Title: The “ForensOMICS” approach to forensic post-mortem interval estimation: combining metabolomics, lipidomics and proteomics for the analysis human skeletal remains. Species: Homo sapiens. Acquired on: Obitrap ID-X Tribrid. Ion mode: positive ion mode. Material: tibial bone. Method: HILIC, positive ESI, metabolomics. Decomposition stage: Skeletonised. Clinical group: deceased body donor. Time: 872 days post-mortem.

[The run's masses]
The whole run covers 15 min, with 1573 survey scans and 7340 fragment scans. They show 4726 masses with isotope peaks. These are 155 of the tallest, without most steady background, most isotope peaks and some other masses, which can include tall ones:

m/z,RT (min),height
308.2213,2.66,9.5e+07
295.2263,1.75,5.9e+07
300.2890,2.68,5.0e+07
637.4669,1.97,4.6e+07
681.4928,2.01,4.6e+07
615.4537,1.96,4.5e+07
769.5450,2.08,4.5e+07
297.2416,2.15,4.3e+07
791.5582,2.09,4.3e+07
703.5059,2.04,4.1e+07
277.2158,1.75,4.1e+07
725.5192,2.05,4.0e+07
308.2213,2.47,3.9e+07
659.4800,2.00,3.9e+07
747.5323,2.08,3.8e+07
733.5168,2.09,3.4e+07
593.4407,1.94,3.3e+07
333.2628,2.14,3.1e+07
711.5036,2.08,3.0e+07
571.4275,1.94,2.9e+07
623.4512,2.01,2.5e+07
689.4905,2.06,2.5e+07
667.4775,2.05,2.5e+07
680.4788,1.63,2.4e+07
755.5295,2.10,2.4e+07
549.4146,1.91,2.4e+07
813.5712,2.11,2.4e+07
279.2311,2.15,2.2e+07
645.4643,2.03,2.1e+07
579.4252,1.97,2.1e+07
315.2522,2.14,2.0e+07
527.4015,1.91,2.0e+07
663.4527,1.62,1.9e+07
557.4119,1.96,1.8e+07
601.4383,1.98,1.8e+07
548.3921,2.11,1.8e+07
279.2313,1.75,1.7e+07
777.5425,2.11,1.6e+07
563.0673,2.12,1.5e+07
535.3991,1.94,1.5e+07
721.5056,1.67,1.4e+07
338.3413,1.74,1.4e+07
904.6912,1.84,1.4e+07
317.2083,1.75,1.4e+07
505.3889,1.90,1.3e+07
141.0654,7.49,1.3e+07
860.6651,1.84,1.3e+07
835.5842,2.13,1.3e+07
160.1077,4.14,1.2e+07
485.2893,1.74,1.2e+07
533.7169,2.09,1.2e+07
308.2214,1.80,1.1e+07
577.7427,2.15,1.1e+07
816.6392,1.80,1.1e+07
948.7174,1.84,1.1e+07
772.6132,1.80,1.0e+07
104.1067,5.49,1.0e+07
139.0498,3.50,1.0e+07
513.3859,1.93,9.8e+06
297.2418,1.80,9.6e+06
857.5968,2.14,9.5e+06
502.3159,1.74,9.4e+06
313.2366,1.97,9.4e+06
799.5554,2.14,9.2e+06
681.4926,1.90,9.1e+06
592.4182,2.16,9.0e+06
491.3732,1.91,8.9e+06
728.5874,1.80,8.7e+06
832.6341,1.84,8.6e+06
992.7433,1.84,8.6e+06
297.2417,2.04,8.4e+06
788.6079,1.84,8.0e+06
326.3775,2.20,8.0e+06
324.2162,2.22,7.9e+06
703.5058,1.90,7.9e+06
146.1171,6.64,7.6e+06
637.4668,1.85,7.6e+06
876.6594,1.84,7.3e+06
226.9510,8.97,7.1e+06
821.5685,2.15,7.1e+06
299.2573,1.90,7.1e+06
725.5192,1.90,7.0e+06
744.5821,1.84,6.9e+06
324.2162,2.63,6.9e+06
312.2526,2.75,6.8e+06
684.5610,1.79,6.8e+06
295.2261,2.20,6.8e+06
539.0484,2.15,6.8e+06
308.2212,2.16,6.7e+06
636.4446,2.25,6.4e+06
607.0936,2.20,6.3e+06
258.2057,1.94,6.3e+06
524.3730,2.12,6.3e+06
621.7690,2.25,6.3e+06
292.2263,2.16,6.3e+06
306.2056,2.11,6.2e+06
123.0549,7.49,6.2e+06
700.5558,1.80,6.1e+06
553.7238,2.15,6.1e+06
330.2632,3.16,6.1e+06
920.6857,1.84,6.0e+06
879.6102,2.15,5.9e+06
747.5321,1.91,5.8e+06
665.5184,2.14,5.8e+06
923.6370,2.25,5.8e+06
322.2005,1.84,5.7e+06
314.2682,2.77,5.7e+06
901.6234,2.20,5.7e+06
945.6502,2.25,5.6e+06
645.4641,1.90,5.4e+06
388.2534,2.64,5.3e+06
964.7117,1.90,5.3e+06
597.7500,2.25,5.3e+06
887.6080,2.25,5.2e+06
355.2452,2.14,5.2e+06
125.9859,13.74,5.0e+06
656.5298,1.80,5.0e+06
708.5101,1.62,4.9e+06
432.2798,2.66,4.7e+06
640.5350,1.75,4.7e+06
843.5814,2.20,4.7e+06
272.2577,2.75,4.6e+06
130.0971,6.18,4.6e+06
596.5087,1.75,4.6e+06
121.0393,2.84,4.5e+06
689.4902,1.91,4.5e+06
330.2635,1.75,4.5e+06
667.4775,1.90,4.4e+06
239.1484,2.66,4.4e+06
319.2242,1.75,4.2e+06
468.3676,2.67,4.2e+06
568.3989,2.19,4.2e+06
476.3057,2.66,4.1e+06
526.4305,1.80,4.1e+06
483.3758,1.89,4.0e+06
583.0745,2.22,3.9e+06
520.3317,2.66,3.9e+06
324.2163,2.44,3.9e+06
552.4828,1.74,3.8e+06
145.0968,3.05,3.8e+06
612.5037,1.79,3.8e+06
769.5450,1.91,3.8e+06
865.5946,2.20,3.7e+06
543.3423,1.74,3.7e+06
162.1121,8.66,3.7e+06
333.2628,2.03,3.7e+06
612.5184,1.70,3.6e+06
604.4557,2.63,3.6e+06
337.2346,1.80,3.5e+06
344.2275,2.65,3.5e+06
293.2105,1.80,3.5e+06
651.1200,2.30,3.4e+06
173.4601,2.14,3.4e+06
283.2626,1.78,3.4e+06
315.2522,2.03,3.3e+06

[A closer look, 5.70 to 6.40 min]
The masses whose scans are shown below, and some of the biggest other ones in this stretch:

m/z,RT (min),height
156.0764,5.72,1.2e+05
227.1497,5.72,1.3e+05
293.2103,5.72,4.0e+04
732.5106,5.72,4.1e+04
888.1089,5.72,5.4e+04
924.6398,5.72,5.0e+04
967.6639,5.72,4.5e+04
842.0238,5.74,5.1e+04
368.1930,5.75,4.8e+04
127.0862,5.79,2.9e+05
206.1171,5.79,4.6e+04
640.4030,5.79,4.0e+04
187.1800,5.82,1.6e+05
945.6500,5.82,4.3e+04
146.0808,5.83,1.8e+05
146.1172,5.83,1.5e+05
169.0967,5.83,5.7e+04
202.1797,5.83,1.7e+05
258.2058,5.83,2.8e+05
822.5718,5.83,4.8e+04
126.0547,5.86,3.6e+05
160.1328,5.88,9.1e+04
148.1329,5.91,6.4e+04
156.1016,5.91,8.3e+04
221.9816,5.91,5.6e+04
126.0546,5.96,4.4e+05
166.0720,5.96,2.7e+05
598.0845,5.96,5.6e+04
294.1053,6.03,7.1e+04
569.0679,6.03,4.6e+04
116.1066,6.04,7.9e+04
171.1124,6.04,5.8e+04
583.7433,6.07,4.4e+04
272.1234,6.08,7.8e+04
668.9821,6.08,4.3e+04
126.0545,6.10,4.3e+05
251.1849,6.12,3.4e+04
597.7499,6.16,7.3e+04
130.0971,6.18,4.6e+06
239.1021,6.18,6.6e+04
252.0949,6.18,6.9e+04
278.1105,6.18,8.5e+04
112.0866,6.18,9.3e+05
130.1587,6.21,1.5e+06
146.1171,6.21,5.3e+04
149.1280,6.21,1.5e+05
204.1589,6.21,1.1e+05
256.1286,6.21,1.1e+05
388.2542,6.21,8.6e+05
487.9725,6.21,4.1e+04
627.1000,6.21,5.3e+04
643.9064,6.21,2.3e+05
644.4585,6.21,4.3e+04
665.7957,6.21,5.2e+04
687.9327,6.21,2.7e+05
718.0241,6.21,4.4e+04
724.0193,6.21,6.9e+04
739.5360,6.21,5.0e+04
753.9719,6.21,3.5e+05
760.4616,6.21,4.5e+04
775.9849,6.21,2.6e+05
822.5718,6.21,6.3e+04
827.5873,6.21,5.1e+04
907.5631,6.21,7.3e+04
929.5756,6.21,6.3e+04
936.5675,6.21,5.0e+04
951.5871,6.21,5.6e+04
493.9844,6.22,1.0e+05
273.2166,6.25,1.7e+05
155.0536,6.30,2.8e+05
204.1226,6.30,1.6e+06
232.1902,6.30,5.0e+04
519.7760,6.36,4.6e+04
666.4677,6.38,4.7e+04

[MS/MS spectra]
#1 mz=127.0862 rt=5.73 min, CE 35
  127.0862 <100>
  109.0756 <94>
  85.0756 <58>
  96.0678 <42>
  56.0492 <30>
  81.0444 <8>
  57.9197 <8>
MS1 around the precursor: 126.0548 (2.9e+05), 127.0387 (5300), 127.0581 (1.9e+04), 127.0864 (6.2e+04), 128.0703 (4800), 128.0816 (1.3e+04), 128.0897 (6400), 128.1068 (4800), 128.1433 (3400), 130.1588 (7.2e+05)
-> Ion C6H11N2O+, likely [M+H]+ of C6H10N2O; structure open. Estimated probability 0.74.
Assigned peaks:
56.0492 = C3H6N+ (loss of C3H5NO)
81.0444 = C4H5N2+ (loss of C2H6O)
85.0756 = C4H9N2+ (loss of C2H2O)
109.0756 = C6H9N2+ (loss of H2O)
127.0862 = precursor

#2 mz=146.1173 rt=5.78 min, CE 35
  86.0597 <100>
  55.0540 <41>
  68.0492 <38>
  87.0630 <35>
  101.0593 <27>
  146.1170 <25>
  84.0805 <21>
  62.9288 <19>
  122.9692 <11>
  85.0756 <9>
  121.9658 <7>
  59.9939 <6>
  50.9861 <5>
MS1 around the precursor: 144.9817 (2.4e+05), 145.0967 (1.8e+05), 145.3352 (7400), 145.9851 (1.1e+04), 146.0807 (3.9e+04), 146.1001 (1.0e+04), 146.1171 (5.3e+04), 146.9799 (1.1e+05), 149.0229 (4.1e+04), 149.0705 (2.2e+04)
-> Composition C7H16NO2+; not identified further. Estimated probability 1.00.
Assigned peaks:
55.0540 = C4H7+ (loss of C3H9NO2)
68.0492 = C4H6N+
84.0805 = C5H10N+ (loss of C2H6O2)
86.0597 = C4H8NO+ (loss of C3H8O)
101.0593 = C5H9O2+ (loss of C2H7N)
146.1170 = precursor

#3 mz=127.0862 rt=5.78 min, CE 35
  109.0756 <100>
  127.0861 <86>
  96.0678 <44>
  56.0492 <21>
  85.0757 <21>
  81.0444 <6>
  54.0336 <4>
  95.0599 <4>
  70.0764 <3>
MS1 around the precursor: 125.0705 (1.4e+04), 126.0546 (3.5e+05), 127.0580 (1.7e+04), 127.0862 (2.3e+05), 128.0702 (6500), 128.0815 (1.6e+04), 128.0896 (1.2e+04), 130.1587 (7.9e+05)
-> Ion C6H11N2O+, likely [M+H]+ of C6H10N2O; structure open. Estimated probability 0.98.
Structure candidates for C6H10N2O [M+H]+, most likely first:
17% 2-(1-methylimidazol-2-yl)ethanol, Cn1ccnc1CCO
4% 2-(1-methylimidazol-4-yl)ethanol, Cn1cnc(CCO)c1
79% not listed
Assigned peaks:
56.0492 = C3H6N+ (loss of C3H5NO)
81.0444 = C4H5N2+ (loss of C2H6O)
85.0757 = C4H9N2+ (loss of C2H2O)
109.0756 = C6H9N2+ (loss of H2O)
127.0861 = precursor

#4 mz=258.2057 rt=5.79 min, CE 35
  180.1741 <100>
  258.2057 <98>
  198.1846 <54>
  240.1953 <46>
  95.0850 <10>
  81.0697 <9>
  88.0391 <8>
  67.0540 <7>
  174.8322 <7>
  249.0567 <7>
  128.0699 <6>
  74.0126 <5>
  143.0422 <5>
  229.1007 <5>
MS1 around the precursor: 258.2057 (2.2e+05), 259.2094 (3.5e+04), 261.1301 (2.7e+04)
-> Ion C14H28NO3+, likely [M+H]+ of C14H27NO3; structure open. Estimated probability 0.96.
Assigned peaks:
67.0540 = C5H7+
81.0697 = C6H9+
88.0391 = C3H6NO2+
95.0850 = C7H11+
128.0699 = C6H10NO2+
180.1741 = C12H22N+ (loss of C2H6O3)
198.1846 = C12H24NO+ (loss of C2H4O2)
240.1953 = C14H26NO2+ (loss of H2O)
258.2057 = precursor

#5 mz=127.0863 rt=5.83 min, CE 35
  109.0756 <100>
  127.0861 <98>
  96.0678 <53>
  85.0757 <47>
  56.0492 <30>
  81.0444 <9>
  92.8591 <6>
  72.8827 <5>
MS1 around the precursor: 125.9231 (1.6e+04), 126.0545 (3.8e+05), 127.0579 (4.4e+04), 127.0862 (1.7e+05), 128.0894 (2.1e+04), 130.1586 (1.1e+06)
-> Ion C6H11N2O+, likely [M+H]+ of C6H10N2O; structure open. Estimated probability 0.74.
Assigned peaks:
56.0492 = C3H6N+ (loss of C3H5NO)
81.0444 = C4H5N2+ (loss of C2H6O)
85.0757 = C4H9N2+ (loss of C2H2O)
109.0756 = C6H9N2+ (loss of H2O)
127.0861 = precursor

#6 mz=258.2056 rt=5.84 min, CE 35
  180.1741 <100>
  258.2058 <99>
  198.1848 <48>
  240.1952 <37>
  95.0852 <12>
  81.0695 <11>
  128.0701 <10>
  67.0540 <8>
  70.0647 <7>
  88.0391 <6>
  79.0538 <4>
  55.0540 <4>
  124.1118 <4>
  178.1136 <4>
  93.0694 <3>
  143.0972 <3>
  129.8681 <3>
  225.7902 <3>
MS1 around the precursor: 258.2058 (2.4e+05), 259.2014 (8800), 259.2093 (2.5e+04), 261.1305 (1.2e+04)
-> Ion C14H28NO3+, likely [M+H]+ of C14H27NO3; structure open. Estimated probability 0.97. Likely class: Carboxylic acids and derivatives.
Assigned peaks:
55.0540 = C4H7+
67.0540 = C5H7+
70.0647 = C4H8N+
79.0538 = C6H7+
81.0695 = C6H9+
88.0391 = C3H6NO2+
95.0852 = C7H11+
124.1118 = C8H14N+
128.0701 = C6H10NO2+
180.1741 = C12H22N+ (loss of C2H6O3)
198.1848 = C12H24NO+ (loss of C2H4O2)
240.1952 = C14H26NO2+ (loss of H2O)
258.2058 = precursor

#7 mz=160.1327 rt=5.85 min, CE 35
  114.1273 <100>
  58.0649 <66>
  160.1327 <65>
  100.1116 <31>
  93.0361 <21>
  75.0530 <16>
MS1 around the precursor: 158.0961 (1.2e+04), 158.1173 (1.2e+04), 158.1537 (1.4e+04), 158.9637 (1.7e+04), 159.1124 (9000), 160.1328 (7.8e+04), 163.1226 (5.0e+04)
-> Composition C8H18NO2+; not identified further. Estimated probability 1.00. Likely class: Carboxylic acids and derivatives.
Assigned peaks:
58.0649 = C3H8N+
100.1116 = C6H14N+ (loss of C2H4O2)
114.1273 = C7H16N+ (loss of CH2O2)
160.1327 = precursor

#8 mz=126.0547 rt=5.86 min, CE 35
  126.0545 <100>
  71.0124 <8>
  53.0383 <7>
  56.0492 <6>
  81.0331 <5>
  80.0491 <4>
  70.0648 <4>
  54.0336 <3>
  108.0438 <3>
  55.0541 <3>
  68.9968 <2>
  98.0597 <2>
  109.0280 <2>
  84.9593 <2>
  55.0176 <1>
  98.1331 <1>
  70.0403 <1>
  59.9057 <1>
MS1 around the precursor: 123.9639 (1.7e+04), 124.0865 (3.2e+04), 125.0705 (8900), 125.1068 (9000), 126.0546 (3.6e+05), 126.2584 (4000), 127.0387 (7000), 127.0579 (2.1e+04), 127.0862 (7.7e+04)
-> Ion C6H8NO2+, likely [M+H]+ of C6H7NO2; structure open. Estimated probability 0.99.
Structure candidates for C6H7NO2 [M+H]+, most likely first:
6% 2-methyl-4H-1,4-oxazepin-5-one, CC1=CNC(=O)C=CO1
4% Cc1occc(=O)c1N (in silico)
3% Cc1c(N)occc1=O (in silico)
87% not listed
Assigned peaks:
53.0383 = C4H5+ (loss of C2H3NO2)
54.0336 = C3H4N+ (loss of C3H4O2)
55.0176 = C3H3O+ (loss of C3H5NO)
55.0541 = C4H7+ (loss of C2HNO2)
56.0492 = C3H6N+ (loss of C3H2O2)
68.9968 = C3HO2+ (loss of C3H7N)
70.0648 = C4H8N+ (loss of C2O2)
71.0124 = C3H3O2+ (loss of C3H5N)
80.0491 = C5H6N+ (loss of CH2O2)
81.0331 = C5H5O+ (loss of CH3NO)
98.0597 = C5H8NO+ (loss of CO)
108.0438 = C6H6NO+ (loss of H2O)
109.0280 = C6H5O2+ (loss of NH3)
126.0545 = precursor

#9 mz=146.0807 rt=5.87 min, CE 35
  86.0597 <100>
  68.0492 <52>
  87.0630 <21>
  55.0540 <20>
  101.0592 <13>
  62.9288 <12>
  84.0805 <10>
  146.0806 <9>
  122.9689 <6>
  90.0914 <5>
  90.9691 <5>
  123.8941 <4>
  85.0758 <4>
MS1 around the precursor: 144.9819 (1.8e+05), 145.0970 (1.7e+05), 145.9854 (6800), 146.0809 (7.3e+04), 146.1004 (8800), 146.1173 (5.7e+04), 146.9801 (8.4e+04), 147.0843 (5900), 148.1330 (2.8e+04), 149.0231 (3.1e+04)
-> Ion C6H12NO3+, likely [M+H]+ of C6H11NO3; structure open. Estimated probability 0.97.
Structure candidates for C6H11NO3 [M+H]+, most likely first:
43% COC(=O)C1CC(O)CN1
57% not listed
Assigned peaks:
55.0540 = C4H7+ (loss of C2H5NO3)
68.0492 = C4H6N+ (loss of C2H6O3)
84.0805 = C5H10N+ (loss of CH2O3)
86.0597 = C4H8NO+ (loss of C2H4O2)
90.0914 = C4H12NO+ (loss of C2O2)
101.0592 = C5H9O2+ (loss of CH3NO)
146.0806 = precursor

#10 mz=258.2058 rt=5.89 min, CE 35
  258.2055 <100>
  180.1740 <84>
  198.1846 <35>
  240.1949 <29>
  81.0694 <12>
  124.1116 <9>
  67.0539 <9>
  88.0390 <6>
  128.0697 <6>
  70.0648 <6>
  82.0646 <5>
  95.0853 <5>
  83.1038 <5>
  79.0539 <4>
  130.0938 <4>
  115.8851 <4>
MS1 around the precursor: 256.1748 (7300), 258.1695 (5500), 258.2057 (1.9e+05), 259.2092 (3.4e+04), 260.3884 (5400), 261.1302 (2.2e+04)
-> Ion C14H28NO3+, likely [M+H]+ of C14H27NO3; structure open. Estimated probability 0.96. Likely class: Carboxylic acids and derivatives.
Assigned peaks:
67.0539 = C5H7+
70.0648 = C4H8N+
79.0539 = C6H7+
81.0694 = C6H9+
82.0646 = C5H8N+
88.0390 = C3H6NO2+
95.0853 = C7H11+
124.1116 = C8H14N+
128.0697 = C6H10NO2+
180.1740 = C12H22N+ (loss of C2H6O3)
198.1846 = C12H24NO+ (loss of C2H4O2)
240.1949 = C14H26NO2+ (loss of H2O)
258.2055 = precursor

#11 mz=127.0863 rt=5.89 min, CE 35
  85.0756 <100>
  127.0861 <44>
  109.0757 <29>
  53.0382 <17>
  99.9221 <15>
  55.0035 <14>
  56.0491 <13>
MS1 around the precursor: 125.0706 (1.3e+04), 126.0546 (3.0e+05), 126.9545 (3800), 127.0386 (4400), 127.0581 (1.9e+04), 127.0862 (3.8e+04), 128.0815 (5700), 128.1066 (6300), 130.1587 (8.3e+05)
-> Ion C6H11N2O+, likely [M+H]+ of C6H10N2O; structure open. Estimated probability 0.88.
Assigned peaks:
53.0382 = C4H5+ (loss of C2H6N2O)
56.0491 = C3H6N+ (loss of C3H5NO)
85.0756 = C4H9N2+ (loss of C2H2O)
109.0757 = C6H9N2+ (loss of H2O)
127.0861 = precursor

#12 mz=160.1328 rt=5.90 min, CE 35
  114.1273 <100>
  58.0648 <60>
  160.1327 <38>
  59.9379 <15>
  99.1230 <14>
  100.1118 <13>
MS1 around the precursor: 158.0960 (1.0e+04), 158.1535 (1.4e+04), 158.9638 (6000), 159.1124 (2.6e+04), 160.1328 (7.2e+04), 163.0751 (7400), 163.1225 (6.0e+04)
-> Composition C8H18NO2+; not identified further. Estimated probability 1.00. Likely class: Carboxylic acids and derivatives.
Assigned peaks:
58.0648 = C3H8N+
100.1118 = C6H14N+ (loss of C2H4O2)
114.1273 = C7H16N+ (loss of CH2O2)
160.1327 = precursor

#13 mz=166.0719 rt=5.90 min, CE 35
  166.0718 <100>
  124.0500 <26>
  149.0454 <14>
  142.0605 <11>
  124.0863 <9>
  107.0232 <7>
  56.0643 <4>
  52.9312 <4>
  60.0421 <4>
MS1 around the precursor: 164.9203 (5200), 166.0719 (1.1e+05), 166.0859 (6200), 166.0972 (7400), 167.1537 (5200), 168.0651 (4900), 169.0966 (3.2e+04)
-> Ion C6H8N5O+, likely [M+H]+ of C6H7N5O; structure open. Estimated probability 0.97.
Structure candidates for C6H7N5O [M+H]+, most likely first:
49% 7-MeG, Cn1cnc2nc(N)nc(O)c21
9% 9-Methylguanine, Cn1cnc2c(O)nc(N)nc21
42% not listed
Assigned peaks:
107.0232 = C5H3N2O+ (loss of CH5N3)
124.0500 = C5H6N3O+ (loss of CH2N2)
149.0454 = C6H5N4O+ (loss of NH3)
166.0718 = precursor

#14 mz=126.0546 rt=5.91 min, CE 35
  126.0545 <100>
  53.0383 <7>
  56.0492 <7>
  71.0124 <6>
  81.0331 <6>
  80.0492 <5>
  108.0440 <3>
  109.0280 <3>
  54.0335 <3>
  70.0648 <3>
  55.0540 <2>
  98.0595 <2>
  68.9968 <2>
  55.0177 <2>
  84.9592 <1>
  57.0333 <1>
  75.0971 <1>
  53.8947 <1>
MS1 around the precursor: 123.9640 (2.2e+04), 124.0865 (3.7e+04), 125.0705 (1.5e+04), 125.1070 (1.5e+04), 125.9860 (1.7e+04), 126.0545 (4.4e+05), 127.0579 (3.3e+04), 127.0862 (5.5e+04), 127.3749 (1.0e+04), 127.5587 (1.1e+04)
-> Ion C6H8NO2+, likely [M+H]+ of C6H7NO2; structure open. Estimated probability 0.99.
Structure candidates for C6H7NO2 [M+H]+, most likely first:
6% 2-methyl-4H-1,4-oxazepin-5-one, CC1=CNC(=O)C=CO1
4% Cc1occc(=O)c1N (in silico)
3% Cc1c(N)occc1=O (in silico)
87% not listed
Assigned peaks:
53.0383 = C4H5+ (loss of C2H3NO2)
54.0335 = C3H4N+ (loss of C3H4O2)
55.0177 = C3H3O+ (loss of C3H5NO)
55.0540 = C4H7+ (loss of C2HNO2)
56.0492 = C3H6N+ (loss of C3H2O2)
57.0333 = C3H5O+ (loss of C3H3NO)
68.9968 = C3HO2+ (loss of C3H7N)
70.0648 = C4H8N+ (loss of C2O2)
71.0124 = C3H3O2+ (loss of C3H5N)
80.0492 = C5H6N+ (loss of CH2O2)
81.0331 = C5H5O+ (loss of CH3NO)
98.0595 = C5H8NO+ (loss of CO)
108.0440 = C6H6NO+ (loss of H2O)
109.0280 = C6H5O2+ (loss of NH3)
126.0545 = precursor

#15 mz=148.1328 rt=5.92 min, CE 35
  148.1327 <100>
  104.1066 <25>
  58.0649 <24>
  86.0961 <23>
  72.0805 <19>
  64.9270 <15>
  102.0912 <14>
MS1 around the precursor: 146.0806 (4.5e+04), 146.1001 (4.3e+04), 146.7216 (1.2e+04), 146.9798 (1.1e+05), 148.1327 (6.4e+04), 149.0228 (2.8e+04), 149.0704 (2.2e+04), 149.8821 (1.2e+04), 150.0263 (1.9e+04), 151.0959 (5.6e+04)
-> Ion C7H18NO2+, likely [M+H]+ of C7H17NO2; structure open. Estimated probability 0.89.
Structure candidates, most likely first:
12% 2-[2-hydroxyethyl(propyl)amino]ethanol, CCCN(CCO)CCO as [M+H]+
4% ethyl-bis(2-hydroxyethyl)-methylazanium, CC[N+](C)(CCO)CCO as [M]+
84% not listed
Assigned peaks:
58.0649 = C3H8N+ (loss of C4H10O2)
72.0805 = C4H10N+ (loss of C3H8O2)
86.0961 = C5H12N+ (loss of C2H6O2)
102.0912 = C5H12NO+ (loss of C2H6O)
104.1066 = C5H14NO+ (loss of C2H4O)
148.1327 = precursor

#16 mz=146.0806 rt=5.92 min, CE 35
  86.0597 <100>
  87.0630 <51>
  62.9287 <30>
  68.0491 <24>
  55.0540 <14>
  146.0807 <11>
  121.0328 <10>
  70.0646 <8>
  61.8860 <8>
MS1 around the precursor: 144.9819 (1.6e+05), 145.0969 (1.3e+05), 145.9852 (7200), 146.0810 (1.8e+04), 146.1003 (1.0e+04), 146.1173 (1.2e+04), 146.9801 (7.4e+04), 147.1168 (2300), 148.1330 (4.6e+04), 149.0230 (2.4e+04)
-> Ion C6H12NO3+, likely [M+H]+ of C6H11NO3; structure open. Estimated probability 0.95.
Structure candidates for C6H11NO3 [M+H]+, most likely first:
43% COC(=O)C1CC(O)CN1
57% not listed
Assigned peaks:
55.0540 = C4H7+ (loss of C2H5NO3)
68.0491 = C4H6N+ (loss of C2H6O3)
70.0646 = C4H8N+ (loss of C2H4O3)
86.0597 = C4H8NO+ (loss of C2H4O2)
146.0807 = precursor

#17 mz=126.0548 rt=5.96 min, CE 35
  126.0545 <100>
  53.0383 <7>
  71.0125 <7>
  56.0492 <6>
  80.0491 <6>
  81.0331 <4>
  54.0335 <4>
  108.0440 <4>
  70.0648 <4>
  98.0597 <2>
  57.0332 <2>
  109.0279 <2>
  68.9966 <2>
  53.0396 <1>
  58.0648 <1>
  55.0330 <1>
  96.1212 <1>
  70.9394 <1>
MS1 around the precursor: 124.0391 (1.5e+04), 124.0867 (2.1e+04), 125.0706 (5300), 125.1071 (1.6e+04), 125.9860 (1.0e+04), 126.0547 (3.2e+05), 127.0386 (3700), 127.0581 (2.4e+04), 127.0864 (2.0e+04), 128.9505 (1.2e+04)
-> Ion C6H8NO2+, likely [M+H]+ of C6H7NO2; structure open. Estimated probability 0.98.
Structure candidates for C6H7NO2 [M+H]+, most likely first:
6% 2-methyl-4H-1,4-oxazepin-5-one, CC1=CNC(=O)C=CO1
4% Cc1occc(=O)c1N (in silico)
3% Cc1c(N)occc1=O (in silico)
87% not listed
Assigned peaks:
53.0383 = C4H5+ (loss of C2H3NO2)
54.0335 = C3H4N+ (loss of C3H4O2)
56.0492 = C3H6N+ (loss of C3H2O2)
57.0332 = C3H5O+ (loss of C3H3NO)
68.9966 = C3HO2+ (loss of C3H7N)
70.0648 = C4H8N+ (loss of C2O2)
71.0125 = C3H3O2+ (loss of C3H5N)
80.0491 = C5H6N+ (loss of CH2O2)
81.0331 = C5H5O+ (loss of CH3NO)
98.0597 = C5H8NO+ (loss of CO)
108.0440 = C6H6NO+ (loss of H2O)
109.0279 = C6H5O2+ (loss of NH3)
126.0545 = precursor

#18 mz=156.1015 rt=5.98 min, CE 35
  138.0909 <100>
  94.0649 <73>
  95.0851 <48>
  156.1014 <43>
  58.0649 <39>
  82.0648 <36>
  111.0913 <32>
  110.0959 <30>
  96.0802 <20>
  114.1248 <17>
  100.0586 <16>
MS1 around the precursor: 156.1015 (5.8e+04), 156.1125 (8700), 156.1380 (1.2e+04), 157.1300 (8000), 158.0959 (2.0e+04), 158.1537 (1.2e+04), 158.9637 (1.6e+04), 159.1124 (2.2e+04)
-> Ion C8H14NO2+, likely [M+H]+ of C8H13NO2; structure open. Estimated probability 0.88.
Structure candidates for C8H13NO2 [M+H]+, most likely first:
5% 8-hydroxy-7-methyl-2,5,6,7-tetrahydro-1H-pyrrolizin-3-one, CC1CCN2C(=O)CCC12O
3% 8-azabicyclo[3.2.1]octane-3-carboxylic acid, O=C(O)C1CC2CCC(C1)N2
3% 8a-hydroxy-1,2,5,6,7,8-hexahydroindolizin-3-one, O=C1CCC2(O)CCCCN12
89% not listed
Assigned peaks:
58.0649 = C3H8N+ (loss of C5H6O2)
82.0648 = C5H8N+ (loss of C3H6O2)
94.0649 = C6H8N+ (loss of C2H6O2)
95.0851 = C7H11+ (loss of CH3NO2)
96.0802 = C6H10N+ (loss of C2H4O2)
110.0959 = C7H12N+ (loss of CH2O2)
138.0909 = C8H12NO+ (loss of H2O)
156.1014 = precursor

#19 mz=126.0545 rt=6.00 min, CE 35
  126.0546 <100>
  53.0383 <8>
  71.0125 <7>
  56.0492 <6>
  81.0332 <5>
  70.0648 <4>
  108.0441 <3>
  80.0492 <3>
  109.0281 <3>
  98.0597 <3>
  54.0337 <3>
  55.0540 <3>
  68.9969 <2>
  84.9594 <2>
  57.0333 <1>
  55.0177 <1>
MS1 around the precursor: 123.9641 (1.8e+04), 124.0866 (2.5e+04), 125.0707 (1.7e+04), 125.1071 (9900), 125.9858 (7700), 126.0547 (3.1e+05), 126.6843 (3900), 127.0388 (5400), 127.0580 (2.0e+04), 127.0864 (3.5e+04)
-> Ion C6H8NO2+, likely [M+H]+ of C6H7NO2; structure open. Estimated probability 0.99.
Structure candidates for C6H7NO2 [M+H]+, most likely first:
6% 2-methyl-4H-1,4-oxazepin-5-one, CC1=CNC(=O)C=CO1
4% Cc1occc(=O)c1N (in silico)
3% Cc1c(N)occc1=O (in silico)
87% not listed
Assigned peaks:
53.0383 = C4H5+ (loss of C2H3NO2)
54.0337 = C3H4N+ (loss of C3H4O2)
55.0177 = C3H3O+ (loss of C3H5NO)
55.0540 = C4H7+ (loss of C2HNO2)
56.0492 = C3H6N+ (loss of C3H2O2)
57.0333 = C3H5O+ (loss of C3H3NO)
68.9969 = C3HO2+ (loss of C3H7N)
70.0648 = C4H8N+ (loss of C2O2)
71.0125 = C3H3O2+ (loss of C3H5N)
80.0492 = C5H6N+ (loss of CH2O2)
81.0332 = C5H5O+ (loss of CH3NO)
98.0597 = C5H8NO+ (loss of CO)
108.0441 = C6H6NO+ (loss of H2O)
109.0281 = C6H5O2+ (loss of NH3)
126.0546 = precursor

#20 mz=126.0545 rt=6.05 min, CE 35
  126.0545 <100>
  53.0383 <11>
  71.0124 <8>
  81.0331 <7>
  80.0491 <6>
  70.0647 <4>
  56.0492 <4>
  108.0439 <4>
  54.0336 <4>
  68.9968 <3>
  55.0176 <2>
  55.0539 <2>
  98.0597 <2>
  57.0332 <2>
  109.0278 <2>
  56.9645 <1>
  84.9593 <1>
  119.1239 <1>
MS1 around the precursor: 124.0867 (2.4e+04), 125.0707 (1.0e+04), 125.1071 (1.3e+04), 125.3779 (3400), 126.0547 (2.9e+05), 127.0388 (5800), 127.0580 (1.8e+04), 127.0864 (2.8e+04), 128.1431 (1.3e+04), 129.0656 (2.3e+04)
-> Composition C6H8NO2+; not identified further. Estimated probability 1.00.
Assigned peaks:
53.0383 = C4H5+ (loss of C2H3NO2)
54.0336 = C3H4N+ (loss of C3H4O2)
55.0176 = C3H3O+ (loss of C3H5NO)
55.0539 = C4H7+ (loss of C2HNO2)
56.0492 = C3H6N+ (loss of C3H2O2)
57.0332 = C3H5O+ (loss of C3H3NO)
68.9968 = C3HO2+ (loss of C3H7N)
70.0647 = C4H8N+ (loss of C2O2)
71.0124 = C3H3O2+ (loss of C3H5N)
80.0491 = C5H6N+ (loss of CH2O2)
81.0331 = C5H5O+ (loss of CH3NO)
98.0597 = C5H8NO+ (loss of CO)
108.0439 = C6H6NO+ (loss of H2O)
109.0278 = C6H5O2+ (loss of NH3)
126.0545 = precursor

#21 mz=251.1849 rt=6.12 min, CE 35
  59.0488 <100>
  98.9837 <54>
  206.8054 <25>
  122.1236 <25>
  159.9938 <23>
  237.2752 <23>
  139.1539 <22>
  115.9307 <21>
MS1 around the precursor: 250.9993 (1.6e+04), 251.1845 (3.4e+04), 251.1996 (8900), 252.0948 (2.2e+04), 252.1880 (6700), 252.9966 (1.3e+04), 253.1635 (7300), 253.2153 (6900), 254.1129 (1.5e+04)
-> Ion formula probably C12H27O5+. A better scan would help confirm this. Much of the strong signal is not assigned to this ion.

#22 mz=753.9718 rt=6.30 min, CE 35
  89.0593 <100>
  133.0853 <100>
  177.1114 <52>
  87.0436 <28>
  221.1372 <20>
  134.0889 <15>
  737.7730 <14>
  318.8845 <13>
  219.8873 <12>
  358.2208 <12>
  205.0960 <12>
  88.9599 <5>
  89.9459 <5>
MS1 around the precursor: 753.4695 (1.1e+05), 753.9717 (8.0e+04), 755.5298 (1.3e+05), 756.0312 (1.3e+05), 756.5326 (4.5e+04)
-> Unknown. The spectrum may be mixed.

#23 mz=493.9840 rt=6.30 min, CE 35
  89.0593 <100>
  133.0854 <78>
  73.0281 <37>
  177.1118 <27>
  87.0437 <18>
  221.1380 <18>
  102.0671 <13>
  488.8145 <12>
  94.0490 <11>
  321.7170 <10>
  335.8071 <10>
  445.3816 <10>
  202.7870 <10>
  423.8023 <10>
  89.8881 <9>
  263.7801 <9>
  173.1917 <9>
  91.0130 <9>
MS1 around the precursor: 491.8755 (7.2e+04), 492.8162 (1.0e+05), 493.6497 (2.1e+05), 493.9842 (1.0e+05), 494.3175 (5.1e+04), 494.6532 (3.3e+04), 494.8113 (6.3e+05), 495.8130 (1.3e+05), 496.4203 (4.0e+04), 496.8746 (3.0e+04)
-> No annotation. The spectrum may be mixed.

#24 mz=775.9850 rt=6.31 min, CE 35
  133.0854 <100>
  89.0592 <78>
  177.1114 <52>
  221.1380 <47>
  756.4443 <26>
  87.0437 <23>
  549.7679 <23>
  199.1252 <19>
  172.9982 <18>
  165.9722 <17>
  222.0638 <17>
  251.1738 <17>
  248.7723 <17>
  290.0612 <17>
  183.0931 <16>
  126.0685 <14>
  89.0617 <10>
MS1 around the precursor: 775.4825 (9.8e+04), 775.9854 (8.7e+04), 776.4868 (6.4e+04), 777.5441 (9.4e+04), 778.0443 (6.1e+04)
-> No confident match or formula. The spectrum may be mixed.

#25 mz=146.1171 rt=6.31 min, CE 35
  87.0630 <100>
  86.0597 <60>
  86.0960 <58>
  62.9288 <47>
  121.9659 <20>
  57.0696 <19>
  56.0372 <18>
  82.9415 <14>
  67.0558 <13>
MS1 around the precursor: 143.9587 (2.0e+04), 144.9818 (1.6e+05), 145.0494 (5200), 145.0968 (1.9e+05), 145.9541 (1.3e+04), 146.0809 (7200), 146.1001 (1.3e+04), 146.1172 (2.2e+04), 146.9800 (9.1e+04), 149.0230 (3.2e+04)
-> Composition C7H16NO2+; not identified further. Much of the strong signal is not assigned to this ion. The spectrum may be mixed.

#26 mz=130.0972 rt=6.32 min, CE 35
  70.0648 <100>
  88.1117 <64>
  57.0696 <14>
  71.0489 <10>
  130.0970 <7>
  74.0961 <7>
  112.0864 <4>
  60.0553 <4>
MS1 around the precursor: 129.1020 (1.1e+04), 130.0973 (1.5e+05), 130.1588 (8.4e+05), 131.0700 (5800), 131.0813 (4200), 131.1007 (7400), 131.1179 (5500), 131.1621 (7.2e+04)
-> Ion C5H12N3O+, likely [M+H]+ of C5H11N3O; structure open. Estimated probability 0.74. The spectrum may be mixed.
Structure candidates for C5H11N3O [M+H]+, most likely first:
18% 4-guanidinobutanal, N=C(N)NCCCC=O
13% 2-hydroxypyrrolidine-1-carboximidamide, N=C(N)N1CCCC1O
69% not listed
Assigned peaks:
57.0696 = C4H9+ (loss of CH3N3O)
70.0648 = C4H8N+ (loss of CH4N2O)
71.0489 = C4H7O+ (loss of CH5N3)
74.0961 = C4H12N+ (loss of CN2O)
112.0864 = C5H10N3+ (loss of H2O)
130.0970 = precursor

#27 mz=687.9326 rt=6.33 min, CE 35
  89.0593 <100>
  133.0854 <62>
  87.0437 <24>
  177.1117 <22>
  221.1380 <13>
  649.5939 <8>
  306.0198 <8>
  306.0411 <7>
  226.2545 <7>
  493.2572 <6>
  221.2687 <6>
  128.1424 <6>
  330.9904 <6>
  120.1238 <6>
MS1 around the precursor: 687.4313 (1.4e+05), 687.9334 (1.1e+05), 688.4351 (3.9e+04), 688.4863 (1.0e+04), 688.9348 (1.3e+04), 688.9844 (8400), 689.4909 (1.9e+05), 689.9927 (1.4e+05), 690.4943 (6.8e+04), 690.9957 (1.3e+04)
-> No annotation. The spectrum may be mixed.

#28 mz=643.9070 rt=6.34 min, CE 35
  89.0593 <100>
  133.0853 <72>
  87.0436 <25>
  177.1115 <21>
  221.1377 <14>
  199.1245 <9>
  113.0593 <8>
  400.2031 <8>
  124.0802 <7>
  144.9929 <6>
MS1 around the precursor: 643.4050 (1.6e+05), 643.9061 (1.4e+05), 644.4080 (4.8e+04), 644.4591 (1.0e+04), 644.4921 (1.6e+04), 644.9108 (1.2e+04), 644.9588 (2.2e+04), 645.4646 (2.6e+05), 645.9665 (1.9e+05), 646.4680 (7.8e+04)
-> Unknown. The spectrum may be mixed.

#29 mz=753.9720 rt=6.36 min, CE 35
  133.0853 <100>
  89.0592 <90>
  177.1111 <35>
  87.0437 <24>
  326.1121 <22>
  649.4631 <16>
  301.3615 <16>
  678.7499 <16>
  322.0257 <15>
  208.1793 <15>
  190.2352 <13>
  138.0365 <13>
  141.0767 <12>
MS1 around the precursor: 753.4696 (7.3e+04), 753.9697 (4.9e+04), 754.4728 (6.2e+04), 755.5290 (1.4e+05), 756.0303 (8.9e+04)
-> No confident match or formula. The spectrum may be mixed.

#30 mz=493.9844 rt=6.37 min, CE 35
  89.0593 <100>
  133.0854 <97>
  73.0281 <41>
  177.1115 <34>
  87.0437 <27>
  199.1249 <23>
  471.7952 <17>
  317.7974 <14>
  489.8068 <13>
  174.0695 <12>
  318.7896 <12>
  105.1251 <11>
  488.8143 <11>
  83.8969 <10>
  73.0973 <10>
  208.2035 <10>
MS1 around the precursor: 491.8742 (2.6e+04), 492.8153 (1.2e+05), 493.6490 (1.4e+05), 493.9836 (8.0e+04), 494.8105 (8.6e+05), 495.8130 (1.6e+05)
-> No annotation. The spectrum may be mixed.

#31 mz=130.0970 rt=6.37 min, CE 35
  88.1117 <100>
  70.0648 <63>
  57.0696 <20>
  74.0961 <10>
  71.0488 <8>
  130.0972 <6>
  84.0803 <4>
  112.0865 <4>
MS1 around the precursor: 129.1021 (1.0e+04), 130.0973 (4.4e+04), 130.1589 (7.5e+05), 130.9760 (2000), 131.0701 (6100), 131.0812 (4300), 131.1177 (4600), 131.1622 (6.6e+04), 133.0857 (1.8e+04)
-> Ion C5H12N3O+, likely [M+H]+ of C5H11N3O; structure open. The spectrum may be mixed.

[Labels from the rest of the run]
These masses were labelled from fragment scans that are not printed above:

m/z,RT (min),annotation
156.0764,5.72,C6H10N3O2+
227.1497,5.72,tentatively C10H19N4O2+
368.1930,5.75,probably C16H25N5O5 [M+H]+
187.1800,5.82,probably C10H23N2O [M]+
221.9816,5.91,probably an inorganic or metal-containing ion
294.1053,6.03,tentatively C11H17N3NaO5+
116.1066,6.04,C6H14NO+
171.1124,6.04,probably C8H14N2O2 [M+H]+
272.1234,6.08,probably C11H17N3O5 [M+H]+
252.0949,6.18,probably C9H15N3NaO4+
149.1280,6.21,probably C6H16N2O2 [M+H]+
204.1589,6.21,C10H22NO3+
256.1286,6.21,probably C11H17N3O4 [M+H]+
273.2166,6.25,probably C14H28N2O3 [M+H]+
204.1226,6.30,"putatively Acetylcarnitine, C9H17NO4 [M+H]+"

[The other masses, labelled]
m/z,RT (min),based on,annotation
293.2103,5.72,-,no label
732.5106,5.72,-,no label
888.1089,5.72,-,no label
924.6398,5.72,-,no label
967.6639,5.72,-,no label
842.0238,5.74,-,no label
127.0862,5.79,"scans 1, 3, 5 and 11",probably C6H10N2O [M+H]+
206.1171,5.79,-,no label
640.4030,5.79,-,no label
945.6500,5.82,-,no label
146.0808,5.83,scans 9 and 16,probably C6H11NO3 [M+H]+
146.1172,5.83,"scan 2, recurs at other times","C7H16NO2+ (perhaps background, or a peak's tail)"
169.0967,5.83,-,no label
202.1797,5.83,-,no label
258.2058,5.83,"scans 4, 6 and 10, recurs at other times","probably C14H27NO3 [M+H]+ (perhaps background, or a peak's tail)"
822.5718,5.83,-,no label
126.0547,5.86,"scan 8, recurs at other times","probably C6H7NO2 [M+H]+ (perhaps background, or a peak's tail)"
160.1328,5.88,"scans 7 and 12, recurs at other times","C8H18NO2+ (perhaps background, or a peak's tail)"
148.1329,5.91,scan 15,probably C7H17NO2 [M+H]+
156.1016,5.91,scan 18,probably C8H13NO2 [M+H]+
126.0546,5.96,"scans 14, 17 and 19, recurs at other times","probably C6H7NO2 [M+H]+ (perhaps background, or a peak's tail)"
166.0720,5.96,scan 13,probably C6H7N5O [M+H]+
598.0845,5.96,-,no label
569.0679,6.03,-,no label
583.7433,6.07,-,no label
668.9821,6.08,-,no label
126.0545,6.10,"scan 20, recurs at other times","C6H8NO2+ (perhaps background, or a peak's tail)"
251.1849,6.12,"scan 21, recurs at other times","tentatively C12H27O5+ (the spectrum may be mixed) (perhaps background, or a peak's tail)"
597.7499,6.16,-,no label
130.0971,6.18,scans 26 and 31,probably C5H11N3O [M+H]+ (the spectrum may be mixed)
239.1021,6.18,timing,probably [M+H-NH3]+ of the molecule that gives 256.1286 (C11H17N3O4)
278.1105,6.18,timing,probably [M+Na]+ of the molecule that gives 256.1286 (C11H17N3O4)
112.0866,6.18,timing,probably [M+H-H2O]+ of the molecule that gives 130.0971 (C5H11N3O)
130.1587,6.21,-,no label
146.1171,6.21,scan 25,probably C7H16NO2+ (the spectrum may be mixed)
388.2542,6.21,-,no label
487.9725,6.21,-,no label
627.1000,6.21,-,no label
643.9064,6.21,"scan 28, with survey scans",probably an isotope peak of 643.4049
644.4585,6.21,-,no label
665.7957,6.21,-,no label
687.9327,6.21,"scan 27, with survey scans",probably an isotope peak of 687.4311
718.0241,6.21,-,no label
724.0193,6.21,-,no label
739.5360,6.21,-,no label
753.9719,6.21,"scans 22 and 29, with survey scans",probably an isotope peak of 753.4700
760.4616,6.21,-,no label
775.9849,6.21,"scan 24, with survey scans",probably an isotope peak of 775.4828
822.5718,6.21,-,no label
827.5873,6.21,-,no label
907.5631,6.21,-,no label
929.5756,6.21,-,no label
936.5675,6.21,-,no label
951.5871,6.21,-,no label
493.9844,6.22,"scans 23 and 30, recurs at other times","no label (perhaps background, or a peak's tail)"
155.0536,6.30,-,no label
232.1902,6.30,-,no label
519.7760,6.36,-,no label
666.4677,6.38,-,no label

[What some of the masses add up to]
- At 6.18 min, 2 masses probably come from one molecule, C5H11N3O: 130.0971 [M+H]+ and 112.0866 [M+H-H2O]+.
- At 6.21 min, 3 masses probably come from one molecule, C11H17N3O4: 256.1286 [M+H]+, 278.1105 [M+Na]+ and 239.1021 [M+H-NH3]+.